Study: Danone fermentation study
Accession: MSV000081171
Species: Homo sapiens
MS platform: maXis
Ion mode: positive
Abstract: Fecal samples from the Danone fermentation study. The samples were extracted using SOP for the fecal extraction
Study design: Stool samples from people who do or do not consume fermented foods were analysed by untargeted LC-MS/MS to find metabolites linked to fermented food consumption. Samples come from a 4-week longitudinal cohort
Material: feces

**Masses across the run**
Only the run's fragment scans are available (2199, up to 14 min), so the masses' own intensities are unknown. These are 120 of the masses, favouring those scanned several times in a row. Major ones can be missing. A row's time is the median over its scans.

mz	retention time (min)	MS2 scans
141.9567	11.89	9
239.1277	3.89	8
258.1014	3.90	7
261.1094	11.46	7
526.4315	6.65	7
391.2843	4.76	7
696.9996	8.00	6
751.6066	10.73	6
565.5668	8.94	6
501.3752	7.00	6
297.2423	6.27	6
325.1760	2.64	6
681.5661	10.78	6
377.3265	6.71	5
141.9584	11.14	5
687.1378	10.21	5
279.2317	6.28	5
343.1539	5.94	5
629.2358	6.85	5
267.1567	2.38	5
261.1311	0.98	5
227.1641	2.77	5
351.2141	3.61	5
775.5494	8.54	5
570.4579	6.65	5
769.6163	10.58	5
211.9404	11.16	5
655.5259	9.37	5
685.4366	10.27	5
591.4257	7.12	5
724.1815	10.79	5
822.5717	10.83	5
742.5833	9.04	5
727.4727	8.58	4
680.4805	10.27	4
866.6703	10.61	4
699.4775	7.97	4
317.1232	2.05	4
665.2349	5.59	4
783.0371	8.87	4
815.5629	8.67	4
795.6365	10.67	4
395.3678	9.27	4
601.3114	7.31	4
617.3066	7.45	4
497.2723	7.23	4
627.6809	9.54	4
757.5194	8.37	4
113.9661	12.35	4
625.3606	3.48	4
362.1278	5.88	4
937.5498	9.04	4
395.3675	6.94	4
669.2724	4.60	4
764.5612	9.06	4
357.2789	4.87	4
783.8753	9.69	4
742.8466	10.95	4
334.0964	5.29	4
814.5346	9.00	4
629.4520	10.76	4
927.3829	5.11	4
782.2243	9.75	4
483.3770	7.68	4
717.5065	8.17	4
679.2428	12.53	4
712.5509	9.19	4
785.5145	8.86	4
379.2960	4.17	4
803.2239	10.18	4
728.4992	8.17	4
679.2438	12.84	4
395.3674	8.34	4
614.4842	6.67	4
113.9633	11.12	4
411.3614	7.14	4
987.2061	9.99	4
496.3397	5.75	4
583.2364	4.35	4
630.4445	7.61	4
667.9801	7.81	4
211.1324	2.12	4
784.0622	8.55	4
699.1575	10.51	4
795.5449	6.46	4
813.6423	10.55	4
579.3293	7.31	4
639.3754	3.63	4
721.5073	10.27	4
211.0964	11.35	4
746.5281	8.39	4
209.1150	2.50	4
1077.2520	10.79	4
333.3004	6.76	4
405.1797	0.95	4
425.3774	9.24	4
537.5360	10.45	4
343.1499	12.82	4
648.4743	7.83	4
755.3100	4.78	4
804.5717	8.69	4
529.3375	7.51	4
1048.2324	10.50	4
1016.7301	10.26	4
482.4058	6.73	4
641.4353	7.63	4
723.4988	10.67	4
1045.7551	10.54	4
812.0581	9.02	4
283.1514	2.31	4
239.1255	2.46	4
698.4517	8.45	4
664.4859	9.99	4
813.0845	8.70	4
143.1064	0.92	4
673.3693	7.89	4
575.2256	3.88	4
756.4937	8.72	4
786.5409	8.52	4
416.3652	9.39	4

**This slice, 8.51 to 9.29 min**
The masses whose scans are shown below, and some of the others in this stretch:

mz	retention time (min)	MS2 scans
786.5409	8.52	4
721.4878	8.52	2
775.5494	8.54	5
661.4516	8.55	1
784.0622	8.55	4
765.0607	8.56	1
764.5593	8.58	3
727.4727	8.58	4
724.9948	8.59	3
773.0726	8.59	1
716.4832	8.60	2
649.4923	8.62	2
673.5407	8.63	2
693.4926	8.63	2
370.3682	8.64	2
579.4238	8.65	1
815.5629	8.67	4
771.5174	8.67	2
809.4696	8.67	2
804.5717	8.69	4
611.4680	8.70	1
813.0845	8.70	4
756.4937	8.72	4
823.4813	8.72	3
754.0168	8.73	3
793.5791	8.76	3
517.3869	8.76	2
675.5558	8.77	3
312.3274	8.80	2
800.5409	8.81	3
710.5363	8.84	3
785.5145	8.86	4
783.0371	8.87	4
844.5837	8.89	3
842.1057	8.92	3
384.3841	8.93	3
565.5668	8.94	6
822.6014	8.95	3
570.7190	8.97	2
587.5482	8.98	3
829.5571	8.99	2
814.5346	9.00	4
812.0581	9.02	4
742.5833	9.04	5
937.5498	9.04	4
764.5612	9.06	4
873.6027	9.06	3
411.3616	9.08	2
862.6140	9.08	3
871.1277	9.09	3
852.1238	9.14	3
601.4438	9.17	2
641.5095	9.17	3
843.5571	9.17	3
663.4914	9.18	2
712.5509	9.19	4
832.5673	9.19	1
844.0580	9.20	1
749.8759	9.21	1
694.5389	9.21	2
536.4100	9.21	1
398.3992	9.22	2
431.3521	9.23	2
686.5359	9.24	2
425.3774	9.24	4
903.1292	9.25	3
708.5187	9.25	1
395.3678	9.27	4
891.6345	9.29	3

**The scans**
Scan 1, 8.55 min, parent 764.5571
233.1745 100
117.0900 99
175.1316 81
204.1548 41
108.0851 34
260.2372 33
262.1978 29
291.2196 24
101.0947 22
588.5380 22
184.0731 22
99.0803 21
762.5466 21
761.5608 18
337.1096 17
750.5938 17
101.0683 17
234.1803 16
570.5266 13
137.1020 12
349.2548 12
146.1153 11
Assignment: Best ion formula, uncertain: C44H79NO7P+. A better scan would help confirm this.

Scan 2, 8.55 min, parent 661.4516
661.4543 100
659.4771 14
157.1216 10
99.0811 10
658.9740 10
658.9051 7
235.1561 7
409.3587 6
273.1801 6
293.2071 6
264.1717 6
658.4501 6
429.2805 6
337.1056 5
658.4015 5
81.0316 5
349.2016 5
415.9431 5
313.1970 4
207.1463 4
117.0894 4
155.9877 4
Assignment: Small ions: 99.0811 C6H11O+.

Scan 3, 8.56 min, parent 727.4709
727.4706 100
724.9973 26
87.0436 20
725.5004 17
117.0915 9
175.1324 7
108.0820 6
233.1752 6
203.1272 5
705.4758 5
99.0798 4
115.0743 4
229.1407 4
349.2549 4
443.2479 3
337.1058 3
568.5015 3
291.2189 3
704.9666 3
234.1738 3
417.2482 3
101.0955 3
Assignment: Small ions: 117.0915 C6H13O2+, 87.0436 C4H7O2+.

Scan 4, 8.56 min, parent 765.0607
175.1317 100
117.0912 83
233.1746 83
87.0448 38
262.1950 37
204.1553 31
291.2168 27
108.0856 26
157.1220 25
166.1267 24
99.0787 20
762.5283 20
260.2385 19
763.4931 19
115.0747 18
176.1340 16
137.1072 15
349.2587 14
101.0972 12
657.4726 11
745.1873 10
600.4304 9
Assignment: Small ions: 137.1072 C8H13N2+, 117.0912 C6H13O2+, 87.0448 C4H7O2+.

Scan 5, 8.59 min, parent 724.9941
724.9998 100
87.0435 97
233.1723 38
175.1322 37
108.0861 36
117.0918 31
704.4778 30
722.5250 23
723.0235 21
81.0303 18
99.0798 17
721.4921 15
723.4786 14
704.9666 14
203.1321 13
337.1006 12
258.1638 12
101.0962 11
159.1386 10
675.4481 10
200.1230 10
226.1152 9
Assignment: Small ions: 159.1386 C9H19O2+, 117.0918 C6H13O2+, 101.0962 C6H13O+, 87.0435 C4H7O2+.

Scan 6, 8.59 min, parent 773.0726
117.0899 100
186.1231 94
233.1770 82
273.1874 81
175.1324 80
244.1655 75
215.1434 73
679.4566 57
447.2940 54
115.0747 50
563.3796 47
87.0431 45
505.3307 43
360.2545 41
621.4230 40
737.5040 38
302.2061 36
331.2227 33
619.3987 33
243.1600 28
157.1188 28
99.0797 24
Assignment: Small ions: 87.0431 C4H7O2+.

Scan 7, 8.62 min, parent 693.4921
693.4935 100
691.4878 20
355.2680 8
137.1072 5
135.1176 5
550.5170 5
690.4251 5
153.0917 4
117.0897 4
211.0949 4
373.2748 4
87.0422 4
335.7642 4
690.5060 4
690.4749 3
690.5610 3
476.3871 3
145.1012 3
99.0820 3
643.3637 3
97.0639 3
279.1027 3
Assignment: Small ions: 153.0917 C9H13O2+, 145.1012 C11H13+, 137.1072 C8H13N2+, 135.1176 C10H15+.

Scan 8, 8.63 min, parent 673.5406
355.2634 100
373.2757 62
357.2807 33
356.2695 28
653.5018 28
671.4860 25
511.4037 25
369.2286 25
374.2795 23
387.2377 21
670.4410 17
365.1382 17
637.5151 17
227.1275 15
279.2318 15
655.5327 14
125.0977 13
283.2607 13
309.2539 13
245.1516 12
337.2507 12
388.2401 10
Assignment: The ion is C42H73O6+. A better scan would help confirm this.

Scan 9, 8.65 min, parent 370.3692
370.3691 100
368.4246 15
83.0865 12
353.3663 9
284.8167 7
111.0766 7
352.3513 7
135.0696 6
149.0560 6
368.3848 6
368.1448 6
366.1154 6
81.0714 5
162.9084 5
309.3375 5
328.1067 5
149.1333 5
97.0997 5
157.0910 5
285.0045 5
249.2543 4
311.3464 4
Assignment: Best ion formula, uncertain: C23H48NO2+. A better scan would help confirm this.

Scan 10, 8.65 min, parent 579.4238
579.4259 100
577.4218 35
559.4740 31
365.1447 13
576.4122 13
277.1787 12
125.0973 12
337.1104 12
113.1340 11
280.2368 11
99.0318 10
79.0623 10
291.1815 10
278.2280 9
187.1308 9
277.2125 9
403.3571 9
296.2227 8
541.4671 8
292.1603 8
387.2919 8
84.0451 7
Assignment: Small ions: 84.0451 C4H6NO+. Often a marker: 84.0451 (glutamate or glutamine fragment); isomers are possible.

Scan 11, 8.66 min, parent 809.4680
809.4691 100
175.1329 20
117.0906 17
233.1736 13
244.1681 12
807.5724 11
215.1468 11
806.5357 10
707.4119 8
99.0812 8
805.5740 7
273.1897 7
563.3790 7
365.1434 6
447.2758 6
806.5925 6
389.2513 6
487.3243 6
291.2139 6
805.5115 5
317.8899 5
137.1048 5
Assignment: Best ion formula, uncertain: C43H69O14+.

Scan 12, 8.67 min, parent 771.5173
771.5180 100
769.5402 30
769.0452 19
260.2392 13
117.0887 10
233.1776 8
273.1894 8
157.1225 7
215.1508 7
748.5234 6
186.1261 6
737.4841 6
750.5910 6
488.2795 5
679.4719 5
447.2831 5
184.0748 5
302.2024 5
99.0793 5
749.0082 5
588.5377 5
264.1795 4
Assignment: Small ions: 157.1225 C9H17O2+.

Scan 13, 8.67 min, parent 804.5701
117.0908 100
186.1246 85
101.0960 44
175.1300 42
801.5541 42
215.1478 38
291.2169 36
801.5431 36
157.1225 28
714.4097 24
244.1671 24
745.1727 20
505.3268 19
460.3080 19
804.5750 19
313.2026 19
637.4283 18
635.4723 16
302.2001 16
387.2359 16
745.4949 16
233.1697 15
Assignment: Neutral losses: C3H9N to 745.4949. Small ions: 157.1225 C9H17O2+.

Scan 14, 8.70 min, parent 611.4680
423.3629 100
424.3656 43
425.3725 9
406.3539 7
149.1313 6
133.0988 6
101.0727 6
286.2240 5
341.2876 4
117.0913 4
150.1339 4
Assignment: Ion C39H63O5+, likely [M+H]+ of C39H62O5; structure open. A better scan would help confirm this.
Annotated peaks: 423.3629: C30H47O+ | 117.0913: C6H13O2+

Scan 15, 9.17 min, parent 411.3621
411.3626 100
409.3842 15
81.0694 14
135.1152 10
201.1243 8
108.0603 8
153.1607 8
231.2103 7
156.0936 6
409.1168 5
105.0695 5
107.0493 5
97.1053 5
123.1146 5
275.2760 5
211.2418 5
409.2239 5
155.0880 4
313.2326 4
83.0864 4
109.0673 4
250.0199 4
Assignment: The ion is C29H47O+. A better scan would help confirm this.

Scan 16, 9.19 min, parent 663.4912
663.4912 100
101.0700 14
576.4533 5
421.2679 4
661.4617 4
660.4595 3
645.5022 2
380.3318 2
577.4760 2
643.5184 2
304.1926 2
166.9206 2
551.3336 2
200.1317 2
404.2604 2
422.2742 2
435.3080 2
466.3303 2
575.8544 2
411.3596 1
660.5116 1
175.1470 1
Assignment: Best ion formula, uncertain: C36H68N2NaO7+. A better scan would help confirm this.
Annotated peaks: 663.4912: precursor | 577.4760: C31H65N2O7+ | 466.3303: C27H46O6+• | 421.2679: C21H38N2NaO5+ | 404.2604: C18H39NNaO7+ | 304.1926: C21H24N2+• | 200.1317: C13H16N2+• | 175.1470: C13H19+ | 101.0700: C4H9N2O+
Structure candidates for C36H68N2O7 [M+Na]+, most likely first: CC(C)CCCCCCCCCCCC(=O)OC(CCCCCCCCCCC(C)C)CC(=O)NCC(=O)NC(CO)C(=O)O, p=0.28 | Topostin D (D640), CCCCCCCCCCCCCC(CC(=O)NCC(=O)NC(CO)C(=O)O)OC(=O)CCCCCCCCCCCC(C)C, p=0.10 | NAGlySer 15:0/16:0, CCCCCCCCCCCCCCC(=O)OC(CCCCCCCC)CCCCCCC(=O)NCC(=O)NC(CO)C(=O)O, p=0.03 | none of these, p=0.59

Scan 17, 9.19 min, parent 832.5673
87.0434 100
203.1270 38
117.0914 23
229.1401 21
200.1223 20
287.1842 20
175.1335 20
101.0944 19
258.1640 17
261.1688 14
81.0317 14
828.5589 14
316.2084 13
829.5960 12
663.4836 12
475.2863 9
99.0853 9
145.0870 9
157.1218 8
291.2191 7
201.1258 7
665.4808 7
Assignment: Small ions: 117.0914 C6H13O2+, 87.0434 C4H7O2+.

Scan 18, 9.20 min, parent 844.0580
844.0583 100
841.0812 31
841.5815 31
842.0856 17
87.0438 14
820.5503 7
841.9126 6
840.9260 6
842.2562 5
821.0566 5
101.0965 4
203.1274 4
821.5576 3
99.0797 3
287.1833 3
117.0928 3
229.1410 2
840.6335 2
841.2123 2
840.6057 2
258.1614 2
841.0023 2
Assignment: Small ions: 101.0965 C6H13O+, 87.0438 C4H7O2+.

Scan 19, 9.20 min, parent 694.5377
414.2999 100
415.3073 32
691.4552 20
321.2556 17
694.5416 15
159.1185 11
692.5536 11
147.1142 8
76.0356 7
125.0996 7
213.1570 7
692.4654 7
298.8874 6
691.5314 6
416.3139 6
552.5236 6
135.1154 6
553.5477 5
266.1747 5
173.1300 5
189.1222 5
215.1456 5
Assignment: Best ion formula, uncertain: C44H72NO5+. A better scan would help confirm this.
Annotated peaks: 694.5416: precursor | 416.3139: C26H42NO3+ | 415.3073: C26H41NO3+• | 414.2999: C26H40NO3+ | 321.2556: C24H33+ | 266.1747: C15H24NO3+

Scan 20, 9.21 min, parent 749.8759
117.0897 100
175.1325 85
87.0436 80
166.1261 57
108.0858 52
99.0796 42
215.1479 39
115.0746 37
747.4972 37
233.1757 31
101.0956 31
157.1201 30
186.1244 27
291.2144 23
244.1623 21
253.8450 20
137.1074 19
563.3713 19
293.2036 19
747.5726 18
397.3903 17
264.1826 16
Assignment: Small ions: 137.1074 C8H13N2+, 87.0436 C4H7O2+.

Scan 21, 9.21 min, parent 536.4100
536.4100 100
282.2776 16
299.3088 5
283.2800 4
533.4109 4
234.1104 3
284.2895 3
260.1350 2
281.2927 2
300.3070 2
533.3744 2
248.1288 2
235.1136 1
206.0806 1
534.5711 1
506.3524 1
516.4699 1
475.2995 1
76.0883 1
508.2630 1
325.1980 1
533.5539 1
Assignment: Best ion formula, uncertain: C35H54NO3+.

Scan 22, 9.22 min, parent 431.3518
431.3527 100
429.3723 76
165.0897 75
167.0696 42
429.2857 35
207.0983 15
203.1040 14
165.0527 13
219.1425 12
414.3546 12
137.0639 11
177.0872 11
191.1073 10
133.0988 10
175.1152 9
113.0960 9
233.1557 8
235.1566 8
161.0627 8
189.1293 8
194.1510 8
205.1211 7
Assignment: Best ion formula, uncertain: C28H47O3+.

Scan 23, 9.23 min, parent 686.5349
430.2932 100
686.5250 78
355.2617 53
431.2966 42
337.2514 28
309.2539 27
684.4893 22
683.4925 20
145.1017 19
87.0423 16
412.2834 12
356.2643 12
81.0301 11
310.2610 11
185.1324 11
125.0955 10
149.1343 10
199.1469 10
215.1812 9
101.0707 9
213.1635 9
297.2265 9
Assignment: Small ions: 145.1017 C11H13+, 101.0707 C4H9N2O+.

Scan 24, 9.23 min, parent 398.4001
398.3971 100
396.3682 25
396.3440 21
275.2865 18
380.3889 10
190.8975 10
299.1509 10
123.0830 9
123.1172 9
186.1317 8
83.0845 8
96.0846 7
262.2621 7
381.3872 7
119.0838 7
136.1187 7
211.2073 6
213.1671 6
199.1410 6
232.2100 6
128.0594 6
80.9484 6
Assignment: Best ion formula, uncertain: C25H52NO2+. A better scan would help confirm this.

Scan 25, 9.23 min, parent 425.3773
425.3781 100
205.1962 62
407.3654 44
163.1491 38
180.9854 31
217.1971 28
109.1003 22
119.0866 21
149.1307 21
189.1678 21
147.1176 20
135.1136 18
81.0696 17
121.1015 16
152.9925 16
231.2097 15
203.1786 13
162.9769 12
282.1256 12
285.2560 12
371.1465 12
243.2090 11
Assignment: The ion is C30H49O+.

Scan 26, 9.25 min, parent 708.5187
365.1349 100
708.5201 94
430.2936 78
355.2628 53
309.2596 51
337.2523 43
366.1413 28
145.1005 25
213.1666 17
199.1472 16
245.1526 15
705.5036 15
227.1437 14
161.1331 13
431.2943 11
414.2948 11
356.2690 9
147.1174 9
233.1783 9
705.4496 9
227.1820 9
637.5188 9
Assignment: Ion C42H71NNaO6+, likely [M+Na]+ of C42H71NO6; structure open. Class: Steroids and steroid derivatives. Another ion of the same compound would help confirm this.
Annotated peaks: 708.5201: precursor | 355.2628: C24H35O2+ | 337.2523: C24H33O+ | 245.1526: C16H21O2+ | 227.1437: C16H19O+ | 199.1472: C15H19+ | 161.1331: C12H17+ | 147.1174: C11H15+ | 145.1005: C11H13+

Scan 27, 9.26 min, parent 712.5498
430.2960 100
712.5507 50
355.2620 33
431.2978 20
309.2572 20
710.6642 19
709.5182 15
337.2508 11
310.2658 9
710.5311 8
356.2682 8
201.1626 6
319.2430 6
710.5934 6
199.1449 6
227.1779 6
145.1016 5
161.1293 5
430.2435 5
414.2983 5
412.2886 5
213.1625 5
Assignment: Ion C44H74NO6+, likely [M+H]+ of C44H73NO6; structure open.
Annotated peaks: 712.5507: precursor | 430.2960: C26H40NO4+ | 414.2983: C26H40NO3+ | 355.2620: C24H35O2+ | 337.2508: C24H33O+ | 319.2430: C24H31+ | 309.2572: C23H33+ | 227.1779: C17H23+ | 213.1625: C16H21+ | 201.1626: C15H21+ | 145.1016: C11H13+
Structure candidates for C44H73NO6 [M+H]+, most likely first: CCCCCCCCC=CCCCCCCCC(=O)OC1CCC2(C)C(CCC3C2CC(=O)C2(C)C(C(C)CCC(=O)NCC(=O)O)CCC32)C1 (in silico), p=0.16 | none of these, p=0.84

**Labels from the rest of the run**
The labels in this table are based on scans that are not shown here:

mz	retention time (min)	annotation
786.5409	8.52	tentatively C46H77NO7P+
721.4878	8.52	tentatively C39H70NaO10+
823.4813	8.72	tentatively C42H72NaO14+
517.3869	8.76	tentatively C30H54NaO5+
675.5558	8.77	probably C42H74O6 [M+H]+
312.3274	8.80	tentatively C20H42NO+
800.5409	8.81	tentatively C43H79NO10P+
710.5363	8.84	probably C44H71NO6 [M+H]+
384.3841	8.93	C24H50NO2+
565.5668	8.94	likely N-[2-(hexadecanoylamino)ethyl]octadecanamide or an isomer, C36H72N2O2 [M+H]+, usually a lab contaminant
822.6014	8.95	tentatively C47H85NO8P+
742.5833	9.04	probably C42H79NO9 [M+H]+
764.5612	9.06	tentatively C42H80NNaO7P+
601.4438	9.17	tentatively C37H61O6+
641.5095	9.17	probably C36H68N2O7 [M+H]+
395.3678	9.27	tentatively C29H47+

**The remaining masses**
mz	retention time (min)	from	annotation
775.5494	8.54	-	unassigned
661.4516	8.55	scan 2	unassigned
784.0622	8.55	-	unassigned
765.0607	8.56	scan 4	unassigned
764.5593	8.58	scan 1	tentatively C44H79NO7P+
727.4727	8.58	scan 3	unassigned
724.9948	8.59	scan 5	unassigned
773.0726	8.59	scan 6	unassigned
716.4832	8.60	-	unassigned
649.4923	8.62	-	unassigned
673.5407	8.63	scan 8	probably C42H73O6+
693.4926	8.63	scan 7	unassigned
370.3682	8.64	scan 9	tentatively C23H48NO2+
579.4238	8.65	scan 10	unassigned
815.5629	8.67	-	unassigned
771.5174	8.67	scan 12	unassigned
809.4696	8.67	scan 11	tentatively C43H69O14+
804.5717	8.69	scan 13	unassigned
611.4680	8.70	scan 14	probably C39H62O5 [M+H]+
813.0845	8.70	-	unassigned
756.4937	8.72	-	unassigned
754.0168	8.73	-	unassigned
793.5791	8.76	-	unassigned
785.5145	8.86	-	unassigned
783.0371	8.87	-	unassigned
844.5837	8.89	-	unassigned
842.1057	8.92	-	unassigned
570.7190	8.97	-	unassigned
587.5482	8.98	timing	probably [M+Na]+ of the molecule that gives 565.5668 (likely N-[2-(hexadecanoylamino)ethyl]octadecanamide or an isomer), usually a lab contaminant
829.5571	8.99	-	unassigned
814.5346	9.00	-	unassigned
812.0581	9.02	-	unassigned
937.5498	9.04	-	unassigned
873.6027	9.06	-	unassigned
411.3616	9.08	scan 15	probably C29H47O+
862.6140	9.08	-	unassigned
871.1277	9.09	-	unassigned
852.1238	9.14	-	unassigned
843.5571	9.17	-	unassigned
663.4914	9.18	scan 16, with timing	probably [M+Na]+ of the molecule that gives 641.5095 (C36H68N2O7)
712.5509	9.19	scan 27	probably C44H73NO6 [M+H]+
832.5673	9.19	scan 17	unassigned
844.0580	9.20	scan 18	unassigned
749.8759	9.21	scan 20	unassigned
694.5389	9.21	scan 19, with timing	probably [M+H-H2O]+ of the molecule that gives 712.5509 (C44H73NO6)
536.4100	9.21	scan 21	tentatively C35H54NO3+
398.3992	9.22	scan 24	tentatively C25H52NO2+
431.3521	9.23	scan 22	tentatively C28H47O3+
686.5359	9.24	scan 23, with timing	probably [M+H]+ of the molecule that gives 708.5187 (C42H71NO6)
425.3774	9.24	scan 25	probably C30H49O+
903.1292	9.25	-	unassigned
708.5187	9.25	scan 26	probably C42H71NO6 [M+Na]+
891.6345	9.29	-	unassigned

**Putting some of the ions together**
- At 8.94 min, 2 masses probably come from one molecule, likely N-[2-(hexadecanoylamino)ethyl]octadecanamide or an isomer (C36H72N2O2), usually a lab contaminant: 565.5668 [M+H]+ and 587.5482 [M+Na]+.
- At 9.17 min, 2 masses probably come from one molecule, C36H68N2O7: 641.5095 [M+H]+ and 663.4914 [M+Na]+.
- At 9.19 min, 2 masses probably come from one molecule, C44H73NO6: 712.5509 [M+H]+ and 694.5389 [M+H-H2O]+.
- At 9.25 min, 2 masses probably come from one molecule, C42H71NO6: 708.5187 [M+Na]+ and 686.5359 [M+H]+.